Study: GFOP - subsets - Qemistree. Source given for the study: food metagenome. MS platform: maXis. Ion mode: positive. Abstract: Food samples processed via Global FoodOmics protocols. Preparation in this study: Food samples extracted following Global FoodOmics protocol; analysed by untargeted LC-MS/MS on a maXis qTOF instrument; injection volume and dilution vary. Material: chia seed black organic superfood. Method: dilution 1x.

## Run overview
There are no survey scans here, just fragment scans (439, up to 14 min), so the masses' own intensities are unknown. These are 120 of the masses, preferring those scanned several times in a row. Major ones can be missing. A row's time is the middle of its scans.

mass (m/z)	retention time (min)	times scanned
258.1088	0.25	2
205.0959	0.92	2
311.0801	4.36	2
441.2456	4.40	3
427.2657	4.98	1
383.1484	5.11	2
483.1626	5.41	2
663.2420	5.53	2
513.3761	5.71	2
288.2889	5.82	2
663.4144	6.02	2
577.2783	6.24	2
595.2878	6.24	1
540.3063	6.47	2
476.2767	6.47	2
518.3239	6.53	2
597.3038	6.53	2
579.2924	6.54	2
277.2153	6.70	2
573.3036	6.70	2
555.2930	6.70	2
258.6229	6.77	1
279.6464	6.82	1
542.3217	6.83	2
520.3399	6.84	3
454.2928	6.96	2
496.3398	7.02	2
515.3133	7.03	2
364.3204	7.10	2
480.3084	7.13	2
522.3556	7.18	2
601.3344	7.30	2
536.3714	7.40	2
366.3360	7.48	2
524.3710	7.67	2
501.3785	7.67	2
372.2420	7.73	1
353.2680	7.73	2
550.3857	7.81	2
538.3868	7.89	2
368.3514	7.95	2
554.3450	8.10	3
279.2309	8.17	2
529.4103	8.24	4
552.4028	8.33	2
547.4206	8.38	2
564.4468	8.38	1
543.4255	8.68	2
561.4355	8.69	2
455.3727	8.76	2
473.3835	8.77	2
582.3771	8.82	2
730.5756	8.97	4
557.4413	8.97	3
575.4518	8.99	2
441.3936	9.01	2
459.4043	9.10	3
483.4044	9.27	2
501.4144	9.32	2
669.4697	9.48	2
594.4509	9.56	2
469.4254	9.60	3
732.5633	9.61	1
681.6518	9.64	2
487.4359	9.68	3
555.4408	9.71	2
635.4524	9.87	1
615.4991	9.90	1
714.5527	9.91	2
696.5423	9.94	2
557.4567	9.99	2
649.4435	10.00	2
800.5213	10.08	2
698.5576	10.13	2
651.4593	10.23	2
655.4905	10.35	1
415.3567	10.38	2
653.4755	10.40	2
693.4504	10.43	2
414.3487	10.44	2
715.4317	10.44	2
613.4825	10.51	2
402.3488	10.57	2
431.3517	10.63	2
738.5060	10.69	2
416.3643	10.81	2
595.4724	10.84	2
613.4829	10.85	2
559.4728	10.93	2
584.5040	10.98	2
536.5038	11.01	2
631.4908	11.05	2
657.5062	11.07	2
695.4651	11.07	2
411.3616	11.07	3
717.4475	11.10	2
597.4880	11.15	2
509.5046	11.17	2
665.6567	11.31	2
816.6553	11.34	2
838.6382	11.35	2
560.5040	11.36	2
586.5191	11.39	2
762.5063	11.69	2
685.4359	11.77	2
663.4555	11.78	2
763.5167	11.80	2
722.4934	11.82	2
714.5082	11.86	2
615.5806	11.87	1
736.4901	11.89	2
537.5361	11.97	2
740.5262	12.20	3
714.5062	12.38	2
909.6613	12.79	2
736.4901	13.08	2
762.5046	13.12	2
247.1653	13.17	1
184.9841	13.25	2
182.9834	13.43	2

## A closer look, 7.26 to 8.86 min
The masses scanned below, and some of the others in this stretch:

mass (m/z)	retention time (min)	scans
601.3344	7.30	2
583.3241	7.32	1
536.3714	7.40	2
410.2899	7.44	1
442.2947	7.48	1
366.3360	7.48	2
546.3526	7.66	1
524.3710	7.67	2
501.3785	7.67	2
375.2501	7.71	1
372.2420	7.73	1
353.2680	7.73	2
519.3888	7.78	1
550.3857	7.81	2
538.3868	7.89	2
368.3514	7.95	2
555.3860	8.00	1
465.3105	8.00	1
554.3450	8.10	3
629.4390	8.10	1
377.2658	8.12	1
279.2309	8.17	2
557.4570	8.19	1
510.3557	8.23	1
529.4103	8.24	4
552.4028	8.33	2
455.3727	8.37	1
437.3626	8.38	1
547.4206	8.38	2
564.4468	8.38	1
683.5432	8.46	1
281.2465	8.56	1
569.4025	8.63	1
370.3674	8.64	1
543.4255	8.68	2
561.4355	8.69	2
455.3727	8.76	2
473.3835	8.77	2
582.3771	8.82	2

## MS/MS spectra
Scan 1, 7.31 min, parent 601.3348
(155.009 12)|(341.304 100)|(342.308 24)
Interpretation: Probably LPI 18:0, C27H53O12P, as [M+H]+. (p = 0.78).
Annotated peaks: 155.009: C3H8O5P+; 341.304: C21H41O3+

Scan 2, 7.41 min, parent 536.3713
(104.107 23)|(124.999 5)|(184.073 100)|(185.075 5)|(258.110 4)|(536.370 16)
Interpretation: [M+H]+ of LPC 19:1, C27H54NO7P (rule-based lipid annotation). The chain is known only by its carbons and double bonds.
Annotated peaks: 104.107: C5H14NO+; 124.999: C2H6O4P+; 184.073: C5H15NO4P+; 536.370: C27H55NO7P+ (precursor)

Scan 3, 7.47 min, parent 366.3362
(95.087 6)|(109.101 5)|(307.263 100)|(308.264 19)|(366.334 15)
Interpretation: Ion C23H44NO2+, likely [M]+ of C23H44NO2; structure open. (p = 0.90).
Annotated peaks: 109.101: C8H13+; 307.263: C20H35O2+ loss of C3H9N; 366.334: C23H44NO2+ (precursor)

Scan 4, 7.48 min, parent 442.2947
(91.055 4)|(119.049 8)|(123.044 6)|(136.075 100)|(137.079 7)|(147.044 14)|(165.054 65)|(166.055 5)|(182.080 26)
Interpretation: [M+H]+ of FA 18:3 amide of tyrosine, C27H39NO4; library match, given at the level the spectrum supports.
Annotated peaks: 119.049: C8H7O+; 123.044: C7H7O2+; 136.075: C8H10NO+; 147.044: C9H7O2+; 165.054: C9H9O3+; 182.080: C9H12NO3+

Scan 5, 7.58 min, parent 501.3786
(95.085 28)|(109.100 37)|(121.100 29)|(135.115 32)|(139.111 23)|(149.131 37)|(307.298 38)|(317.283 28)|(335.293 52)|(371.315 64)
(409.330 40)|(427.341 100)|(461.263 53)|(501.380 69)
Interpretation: By mass alone: 149.131 C11H17+, 109.100 C8H13+, 95.085 C7H11+.

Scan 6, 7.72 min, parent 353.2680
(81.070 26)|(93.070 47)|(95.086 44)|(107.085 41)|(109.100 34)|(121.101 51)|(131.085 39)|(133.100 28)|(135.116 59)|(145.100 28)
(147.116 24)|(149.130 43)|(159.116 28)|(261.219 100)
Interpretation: [M+H]+ of MG 18:3, C21H36O4. (p = 0.92).
Annotated peaks: 81.070: C6H9+; 93.070: C7H9+; 95.086: C7H11+; 107.085: C8H11+; 109.100: C8H13+; 121.101: C9H13+; 131.085: C10H11+; 133.100: C10H13+; 135.116: C10H15+; 145.100: C11H13+; 147.116: C11H15+; 159.116: C12H15+; 261.219: C18H29O+ loss of C3H8O3

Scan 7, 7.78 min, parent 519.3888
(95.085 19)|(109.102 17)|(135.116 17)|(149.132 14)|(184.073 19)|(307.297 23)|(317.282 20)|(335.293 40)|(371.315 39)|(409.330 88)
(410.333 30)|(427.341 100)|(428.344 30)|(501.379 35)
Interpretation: Ion C28H55O8+, likely [M+H]+ of C28H54O8; structure open. (p = 0.92). Class: Glycerolipids.
Chance of each structure for C28H54O8 [M+H]+: O=C(CCCCCCCCCCCCCCCCCCCCC(=O)OCC(O)CO)OCC(O)CO (in silico), p=0.14; CC(C)CCCCCCCCCCCCCCCC(CC(=O)OCC(O)CO)C(=O)OCC(O)CO, p=0.03; O=C(CCCCCCCCCCCCCCCCCCCCC(=O)OC(CO)CO)OC(CO)CO (in silico), p=0.03; something else, p=0.80
Annotated peaks: 95.085: C7H11+; 109.102: C8H13+; 135.116: C10H15+; 149.132: C11H17+; 307.297: C21H39O+; 371.315: C22H43O4+; 409.330: C25H45O4+; 427.341: C25H47O5+ loss of C3H8O3; 501.379: C28H53O7+ loss of H2O

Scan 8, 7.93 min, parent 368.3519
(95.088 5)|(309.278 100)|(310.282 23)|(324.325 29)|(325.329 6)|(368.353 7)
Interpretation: Ion C23H46NO2+, likely [M]+ of C23H46NO2; structure open. (p = 0.82).
Annotated peaks: 309.278: C20H37O2+ loss of C3H9N; 324.325: C21H42NO+ loss of C2H4O; 368.353: C23H46NO2+ (precursor)

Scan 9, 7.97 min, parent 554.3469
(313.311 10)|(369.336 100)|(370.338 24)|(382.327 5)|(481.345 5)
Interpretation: Best ion formula, uncertain: C26H53NO9P+. (p = 0.78). Class: Glycerophospholipids.
Annotated peaks: 313.311: C20H41O2+; 369.336: C23H45O3+; 382.327: C23H44NO3+

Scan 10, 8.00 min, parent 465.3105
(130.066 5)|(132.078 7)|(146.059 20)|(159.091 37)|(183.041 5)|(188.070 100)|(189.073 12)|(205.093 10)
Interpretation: Composition C29H41N2O3+; not identified further. (p = 1.00). Class: Carboxylic acids and derivatives.
Annotated peaks: 130.066: C9H8N+; 146.059: C9H8NO+; 159.091: C10H11N2+; 188.070: C11H10NO2+

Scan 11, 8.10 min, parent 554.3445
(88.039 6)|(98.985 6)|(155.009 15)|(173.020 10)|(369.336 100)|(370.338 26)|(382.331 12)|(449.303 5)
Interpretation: Probably LPS 20:0, C26H52NO9P, as [M+H]+. (p = 0.78).
Annotated peaks: 88.039: C3H6NO2+; 155.009: C3H8O5P+; 173.020: C3H10O6P+; 369.336: C23H45O3+; 382.331: C23H44NO3+; 449.303: C23H46O6P+

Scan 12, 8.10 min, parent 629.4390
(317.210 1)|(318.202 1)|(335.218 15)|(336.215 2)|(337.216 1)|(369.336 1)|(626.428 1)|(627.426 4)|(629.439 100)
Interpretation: Ion C36H62NaO7+, likely [M+Na]+ of C36H62O7; structure open. (p = 0.74).
Annotated peaks: 317.210: C20H29O3+; 337.216: C23H29O2+; 369.336: C23H45O3+; 629.439: C36H62NaO7+ (precursor)

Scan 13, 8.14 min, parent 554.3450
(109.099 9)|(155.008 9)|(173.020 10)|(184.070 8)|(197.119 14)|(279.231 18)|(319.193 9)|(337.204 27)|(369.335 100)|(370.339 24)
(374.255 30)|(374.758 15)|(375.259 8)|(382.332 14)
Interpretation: Ion C26H53NO9P+, likely [M+H]+ of C26H52NO9P; structure open. (p = 0.92). Class: Glycerophospholipids.
Annotated peaks: 173.020: C3H10O6P+; 197.119: C14H15N+•; 279.231: C18H31O2+; 369.335: C23H45O3+; 382.332: C23H44NO3+

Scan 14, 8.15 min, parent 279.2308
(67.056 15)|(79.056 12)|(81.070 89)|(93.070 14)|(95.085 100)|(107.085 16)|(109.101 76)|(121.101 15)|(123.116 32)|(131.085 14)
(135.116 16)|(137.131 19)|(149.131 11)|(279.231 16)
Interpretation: [M+H]+ of FA 18:3, C18H30O2; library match, given at the level the spectrum supports. (fatty acid).
Annotated peaks: 81.070: C6H9+; 93.070: C7H9+; 95.085: C7H11+; 107.085: C8H11+; 109.101: C8H13+; 121.101: C9H13+; 123.116: C9H15+; 131.085: C10H11+; 135.116: C10H15+; 137.131: C10H17+; 149.131: C11H17+; 279.231: C18H31O2+ (precursor)

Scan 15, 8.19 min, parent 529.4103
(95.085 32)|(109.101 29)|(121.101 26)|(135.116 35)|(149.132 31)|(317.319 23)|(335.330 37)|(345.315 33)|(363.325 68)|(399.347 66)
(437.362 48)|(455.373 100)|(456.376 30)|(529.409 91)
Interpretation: Best ion formula, uncertain: C30H57O7+. (p = 0.56).
Annotated peaks: 95.085: C7H11+; 109.101: C8H13+; 121.101: C9H13+; 135.116: C10H15+; 149.132: C11H17+; 317.319: C23H41+; 335.330: C23H43O+; 363.325: C24H43O2+; 399.347: C24H47O4+; 437.362: C27H49O4+ loss of C3H8O3; 455.373: C27H51O5+ loss of C3H6O2; 529.409: C30H57O7+ (precursor)

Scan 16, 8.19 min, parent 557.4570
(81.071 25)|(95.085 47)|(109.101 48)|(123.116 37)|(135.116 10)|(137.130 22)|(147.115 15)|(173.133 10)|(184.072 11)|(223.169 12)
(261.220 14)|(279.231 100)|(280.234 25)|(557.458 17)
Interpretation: Comes out with scan 14, and together they fit one molecule, C18H30O2, as [M+H]+ there and [2M+H]+ here. The ion is then C36H61O4+.
Annotated peaks: 95.085: C7H11+; 109.101: C8H13+; 123.116: C9H15+; 135.116: C10H15+; 173.133: C13H17+; 223.169: C14H23O2+; 261.220: C18H29O+; 279.231: C18H31O2+; 557.458: C36H61O4+ (precursor)

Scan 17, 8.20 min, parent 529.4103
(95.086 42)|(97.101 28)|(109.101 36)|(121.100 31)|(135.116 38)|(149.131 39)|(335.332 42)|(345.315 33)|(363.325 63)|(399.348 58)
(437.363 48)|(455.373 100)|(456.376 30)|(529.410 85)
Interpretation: Best ion formula, uncertain: C30H57O7+. (p = 0.56).
Annotated peaks: 95.086: C7H11+; 97.101: C7H13+; 109.101: C8H13+; 121.100: C9H13+; 135.116: C10H15+; 149.131: C11H17+; 363.325: C24H43O2+; 399.348: C24H47O4+; 437.363: C27H49O4+ loss of C3H8O3; 455.373: C27H51O5+ loss of C3H6O2; 529.410: C30H57O7+ (precursor)

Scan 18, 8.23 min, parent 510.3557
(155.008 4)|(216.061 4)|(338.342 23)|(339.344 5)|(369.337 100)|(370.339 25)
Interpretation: lysophosphatidylethanolamine; LPE 20:0; C25H52NO7P; [M+H]+. Branching and the place of the chain on the backbone are not determined.
Annotated peaks: 216.061: C5H15NO6P+; 338.342: C22H44NO+; 369.337: C23H45O3+

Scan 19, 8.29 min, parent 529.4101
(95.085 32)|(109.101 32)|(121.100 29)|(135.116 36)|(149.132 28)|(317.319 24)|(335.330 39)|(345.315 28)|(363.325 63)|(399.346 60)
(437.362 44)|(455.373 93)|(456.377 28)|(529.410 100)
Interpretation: Best ion formula, uncertain: C30H57O7+. (p = 0.56).
Annotated peaks: 95.085: C7H11+; 109.101: C8H13+; 121.100: C9H13+; 135.116: C10H15+; 149.132: C11H17+; 317.319: C23H41+; 335.330: C23H43O+; 363.325: C24H43O2+; 399.346: C24H47O4+; 437.362: C27H49O4+ loss of C3H8O3; 455.373: C27H51O5+ loss of C3H6O2; 529.410: C30H57O7+ (precursor)

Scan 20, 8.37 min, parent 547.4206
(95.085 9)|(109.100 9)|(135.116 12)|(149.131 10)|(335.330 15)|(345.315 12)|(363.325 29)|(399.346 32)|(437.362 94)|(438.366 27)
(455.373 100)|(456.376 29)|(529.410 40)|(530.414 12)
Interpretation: Ion C30H59O8+, likely [M+H]+ of C30H58O8; structure open. (p = 0.99). Class: Glycerolipids.
Chance of each structure for C30H58O8 [M+H]+: bis(2,3-dihydroxypropyl) tetracosanedioate, O=C(CCCCCCCCCCCCCCCCCCCCCCC(=O)OCC(O)CO)OCC(O)CO, p=0.45; something else, p=0.55
Annotated peaks: 95.085: C7H11+; 109.100: C8H13+; 135.116: C10H15+; 149.131: C11H17+; 335.330: C23H43O+; 399.346: C24H47O4+; 437.362: C27H49O4+; 455.373: C27H51O5+ loss of C3H8O3; 529.410: C30H57O7+ loss of H2O

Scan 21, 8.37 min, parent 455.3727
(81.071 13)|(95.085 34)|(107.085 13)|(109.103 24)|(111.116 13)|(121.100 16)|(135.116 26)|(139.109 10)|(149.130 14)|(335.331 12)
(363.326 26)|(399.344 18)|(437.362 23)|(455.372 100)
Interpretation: Best ion formula, uncertain: C27H51O5+. (p = 0.78).
Annotated peaks: 95.085: C7H11+; 107.085: C8H11+; 111.116: C8H15+; 121.100: C9H13+; 135.116: C10H15+; 335.331: C23H43O+; 363.326: C24H43O2+ loss of C3H8O3; 399.344: C24H47O4+ loss of C3H4O; 437.362: C27H49O4+ loss of H2O; 455.372: C27H51O5+ (precursor)

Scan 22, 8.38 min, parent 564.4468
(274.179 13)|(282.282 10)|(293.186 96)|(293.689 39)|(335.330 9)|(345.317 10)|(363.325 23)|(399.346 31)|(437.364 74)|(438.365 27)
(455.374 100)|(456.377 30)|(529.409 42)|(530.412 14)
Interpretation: Appears at about the same time as scan 20, and the two masses fit one molecule, C30H58O8, as [M+H]+ there and [M+NH4]+ here. The ion is then C30H62NO8+.

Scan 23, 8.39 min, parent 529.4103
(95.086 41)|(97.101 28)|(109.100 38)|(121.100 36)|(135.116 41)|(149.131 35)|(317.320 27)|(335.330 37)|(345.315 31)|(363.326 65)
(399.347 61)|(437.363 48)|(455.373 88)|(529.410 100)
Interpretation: Best ion formula, uncertain: C30H57O7+. (p = 0.56).
Annotated peaks: 95.086: C7H11+; 97.101: C7H13+; 109.100: C8H13+; 121.100: C9H13+; 135.116: C10H15+; 149.131: C11H17+; 317.320: C23H41+; 335.330: C23H43O+; 363.326: C24H43O2+; 399.347: C24H47O4+; 437.363: C27H49O4+ loss of C3H8O3; 455.373: C27H51O5+ loss of C3H6O2; 529.410: C30H57O7+ (precursor)

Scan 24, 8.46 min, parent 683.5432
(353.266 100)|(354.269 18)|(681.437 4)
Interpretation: Composition C38H76NaO8+; not identified further. This scan alone may not settle the call. (p = 0.96)

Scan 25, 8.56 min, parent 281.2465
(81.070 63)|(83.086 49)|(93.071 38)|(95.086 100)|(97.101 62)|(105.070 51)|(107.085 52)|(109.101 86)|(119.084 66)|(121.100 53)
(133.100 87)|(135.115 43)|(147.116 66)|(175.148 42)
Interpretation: Composition C18H33O2+; not identified further. (p = 1.00). Class: Fatty Acyls.
Annotated peaks: 81.070: C6H9+; 95.086: C7H11+; 97.101: C7H13+; 105.070: C8H9+; 107.085: C8H11+; 109.101: C8H13+; 121.100: C9H13+; 133.100: C10H13+; 135.115: C10H15+; 147.116: C11H15+

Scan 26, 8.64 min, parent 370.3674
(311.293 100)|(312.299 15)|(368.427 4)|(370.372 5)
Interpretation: [M]+ of C23H48NO2; probably Choline stearate, CCCCCCCCCCCCCCCCCC(=O)OCC[N+](C)(C)C or a near isomer. (p = 0.80). Class: Organonitrogen compounds.
Annotated peaks: 311.293: C20H39O2+ loss of C3H9N

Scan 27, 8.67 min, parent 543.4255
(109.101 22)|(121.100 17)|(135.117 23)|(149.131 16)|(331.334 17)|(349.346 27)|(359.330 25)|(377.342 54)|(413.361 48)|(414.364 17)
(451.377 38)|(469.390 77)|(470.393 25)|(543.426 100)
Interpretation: Best ion formula, uncertain: C31H59O7+. This ion alone may not settle the call. (p = 0.88).
Annotated peaks: 109.101: C8H13+; 121.100: C9H13+; 135.117: C10H15+; 149.131: C11H17+; 331.334: C24H43+; 349.346: C24H45O+; 377.342: C25H45O2+; 413.361: C25H49O4+; 451.377: C28H51O4+ loss of C3H8O3; 469.390: C28H53O5+ loss of C3H6O2; 543.426: C31H59O7+ (precursor)

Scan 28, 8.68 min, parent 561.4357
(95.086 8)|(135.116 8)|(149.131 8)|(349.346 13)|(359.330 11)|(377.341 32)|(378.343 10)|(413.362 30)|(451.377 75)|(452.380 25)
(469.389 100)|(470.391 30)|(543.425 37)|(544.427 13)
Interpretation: Ion C31H61O8+, likely [M+H]+ of C31H60O8; structure open. (p = 0.93).
Chance of each structure for C31H60O8 [M+H]+: O=C(CCCCCCCCCCCCCCCCCCCCCCCC(=O)OCC(O)CO)OCC(O)CO (in silico), p=0.16; O=C(CCCCCCCCCCCCCCCCCCCCCCCC(=O)OC(CO)CO)OC(CO)CO (in silico), p=0.05; something else, p=0.79
Annotated peaks: 95.086: C7H11+; 135.116: C10H15+; 149.131: C11H17+; 349.346: C24H45O+; 413.362: C25H49O4+; 451.377: C28H51O4+; 469.389: C28H53O5+ loss of C3H8O3; 543.425: C31H59O7+ loss of H2O

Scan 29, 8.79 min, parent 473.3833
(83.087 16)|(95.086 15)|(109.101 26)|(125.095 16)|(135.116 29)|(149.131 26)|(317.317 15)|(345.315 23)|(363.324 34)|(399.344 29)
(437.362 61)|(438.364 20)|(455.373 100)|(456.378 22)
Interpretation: A weak lead: MG 24:1;O2, C27H52O6, [M+H]+. (p = 0.52).
Annotated peaks: 95.086: C7H11+; 109.101: C8H13+; 125.095: C8H13O+; 135.116: C10H15+; 149.131: C11H17+; 345.315: C24H41O+; 363.324: C24H43O2+; 399.344: C24H47O4+ loss of C3H6O2; 437.362: C27H49O4+ loss of 2 H2O; 455.373: C27H51O5+ loss of H2O

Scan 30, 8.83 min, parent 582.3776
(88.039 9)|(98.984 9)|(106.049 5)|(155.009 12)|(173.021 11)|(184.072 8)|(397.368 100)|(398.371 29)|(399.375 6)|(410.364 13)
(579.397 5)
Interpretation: Composition C28H57NO9P+; not identified further. (p = 0.99). Class: Glycerophospholipids.
Annotated peaks: 88.039: C3H6NO2+; 98.984: H4O4P+; 106.049: C3H8NO3+; 155.009: C3H8O5P+; 173.021: C3H10O6P+; 184.072: C5H15NO4P+; 397.368: C25H49O3+

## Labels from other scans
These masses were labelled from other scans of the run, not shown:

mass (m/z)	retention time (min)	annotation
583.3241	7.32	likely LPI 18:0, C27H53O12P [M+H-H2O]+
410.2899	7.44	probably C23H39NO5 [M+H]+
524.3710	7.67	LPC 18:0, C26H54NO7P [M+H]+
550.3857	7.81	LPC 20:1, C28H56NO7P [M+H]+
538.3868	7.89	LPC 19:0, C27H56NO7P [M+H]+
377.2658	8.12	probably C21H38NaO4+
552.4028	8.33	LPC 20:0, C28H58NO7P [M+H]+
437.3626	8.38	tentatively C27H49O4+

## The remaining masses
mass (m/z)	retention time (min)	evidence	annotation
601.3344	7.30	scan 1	likely LPI 18:0, C27H53O12P [M+H]+
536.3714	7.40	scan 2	LPC 19:1, C27H54NO7P [M+H]+
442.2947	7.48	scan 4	putatively FA 18:3 amide of tyrosine, C27H39NO4 [M+H]+
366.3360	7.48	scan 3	probably C23H44NO2 [M]+
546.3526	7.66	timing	probably [M+Na]+ of the molecule that gives 524.3710 (LPC 18:0)
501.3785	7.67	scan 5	unknown
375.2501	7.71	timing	probably [M+Na]+ of the molecule that gives 353.2680 (MG 18:3)
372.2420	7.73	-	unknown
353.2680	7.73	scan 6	MG 18:3, C21H36O4 [M+H]+
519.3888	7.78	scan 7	probably C28H54O8 [M+H]+
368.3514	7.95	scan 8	probably C23H46NO2 [M]+
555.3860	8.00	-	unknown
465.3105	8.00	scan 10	C29H41N2O3+
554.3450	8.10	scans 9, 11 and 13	likely LPS 20:0, C26H52NO9P [M+H]+
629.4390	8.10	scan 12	probably C36H62O7 [M+Na]+
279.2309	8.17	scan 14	putatively FA 18:3, C18H30O2 [M+H]+
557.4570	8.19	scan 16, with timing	probably [2M+H]+ of the molecule that gives 279.2309 (putatively FA 18:3)
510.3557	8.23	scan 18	LPE 20:0, C25H52NO7P [M+H]+
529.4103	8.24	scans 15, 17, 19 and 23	tentatively C30H57O7+
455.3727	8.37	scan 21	tentatively C27H51O5+
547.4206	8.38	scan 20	probably C30H58O8 [M+H]+
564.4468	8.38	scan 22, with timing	probably [M+NH4]+ of the molecule that gives 547.4206 (C30H58O8)
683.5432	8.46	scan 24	probably C38H76NaO8+
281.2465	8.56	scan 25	C18H33O2+
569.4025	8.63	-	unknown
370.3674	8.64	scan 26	likely Choline stearate or an isomer, C23H48NO2 [M]+
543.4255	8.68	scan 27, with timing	probably [M+H-H2O]+ of the molecule that gives 561.4355 (C31H60O8)
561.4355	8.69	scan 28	probably C31H60O8 [M+H]+
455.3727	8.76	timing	probably [M+H-H2O]+ of the molecule that gives 473.3835 (tentatively MG 24:1;O2)
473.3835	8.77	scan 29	tentatively MG 24:1;O2, C27H52O6 [M+H]+
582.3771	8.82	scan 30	C28H57NO9P+

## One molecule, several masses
- At 7.67 min, 2 masses probably come from one molecule, LPC 18:0 (C26H54NO7P): 524.3710 [M+H]+ and 546.3526 [M+Na]+.
- At 7.73 min, 2 masses probably come from one molecule, MG 18:3 (C21H36O4): 353.2680 [M+H]+ and 375.2501 [M+Na]+.
- At 8.17 min, 2 masses probably come from one molecule, putatively FA 18:3 (C18H30O2): 279.2309 [M+H]+ and 557.4570 [2M+H]+.
- At 8.38 min, 2 masses probably come from one molecule, C30H58O8: 547.4206 [M+H]+ and 564.4468 [M+NH4]+.
- At 8.69 min, 2 masses probably come from one molecule, C31H60O8: 561.4355 [M+H]+ and 543.4255 [M+H-H2O]+.
- At 8.77 min, 2 masses probably come from one molecule, tentatively MG 24:1;O2 (C27H52O6): 473.3835 [M+H]+ and 455.3727 [M+H-H2O]+.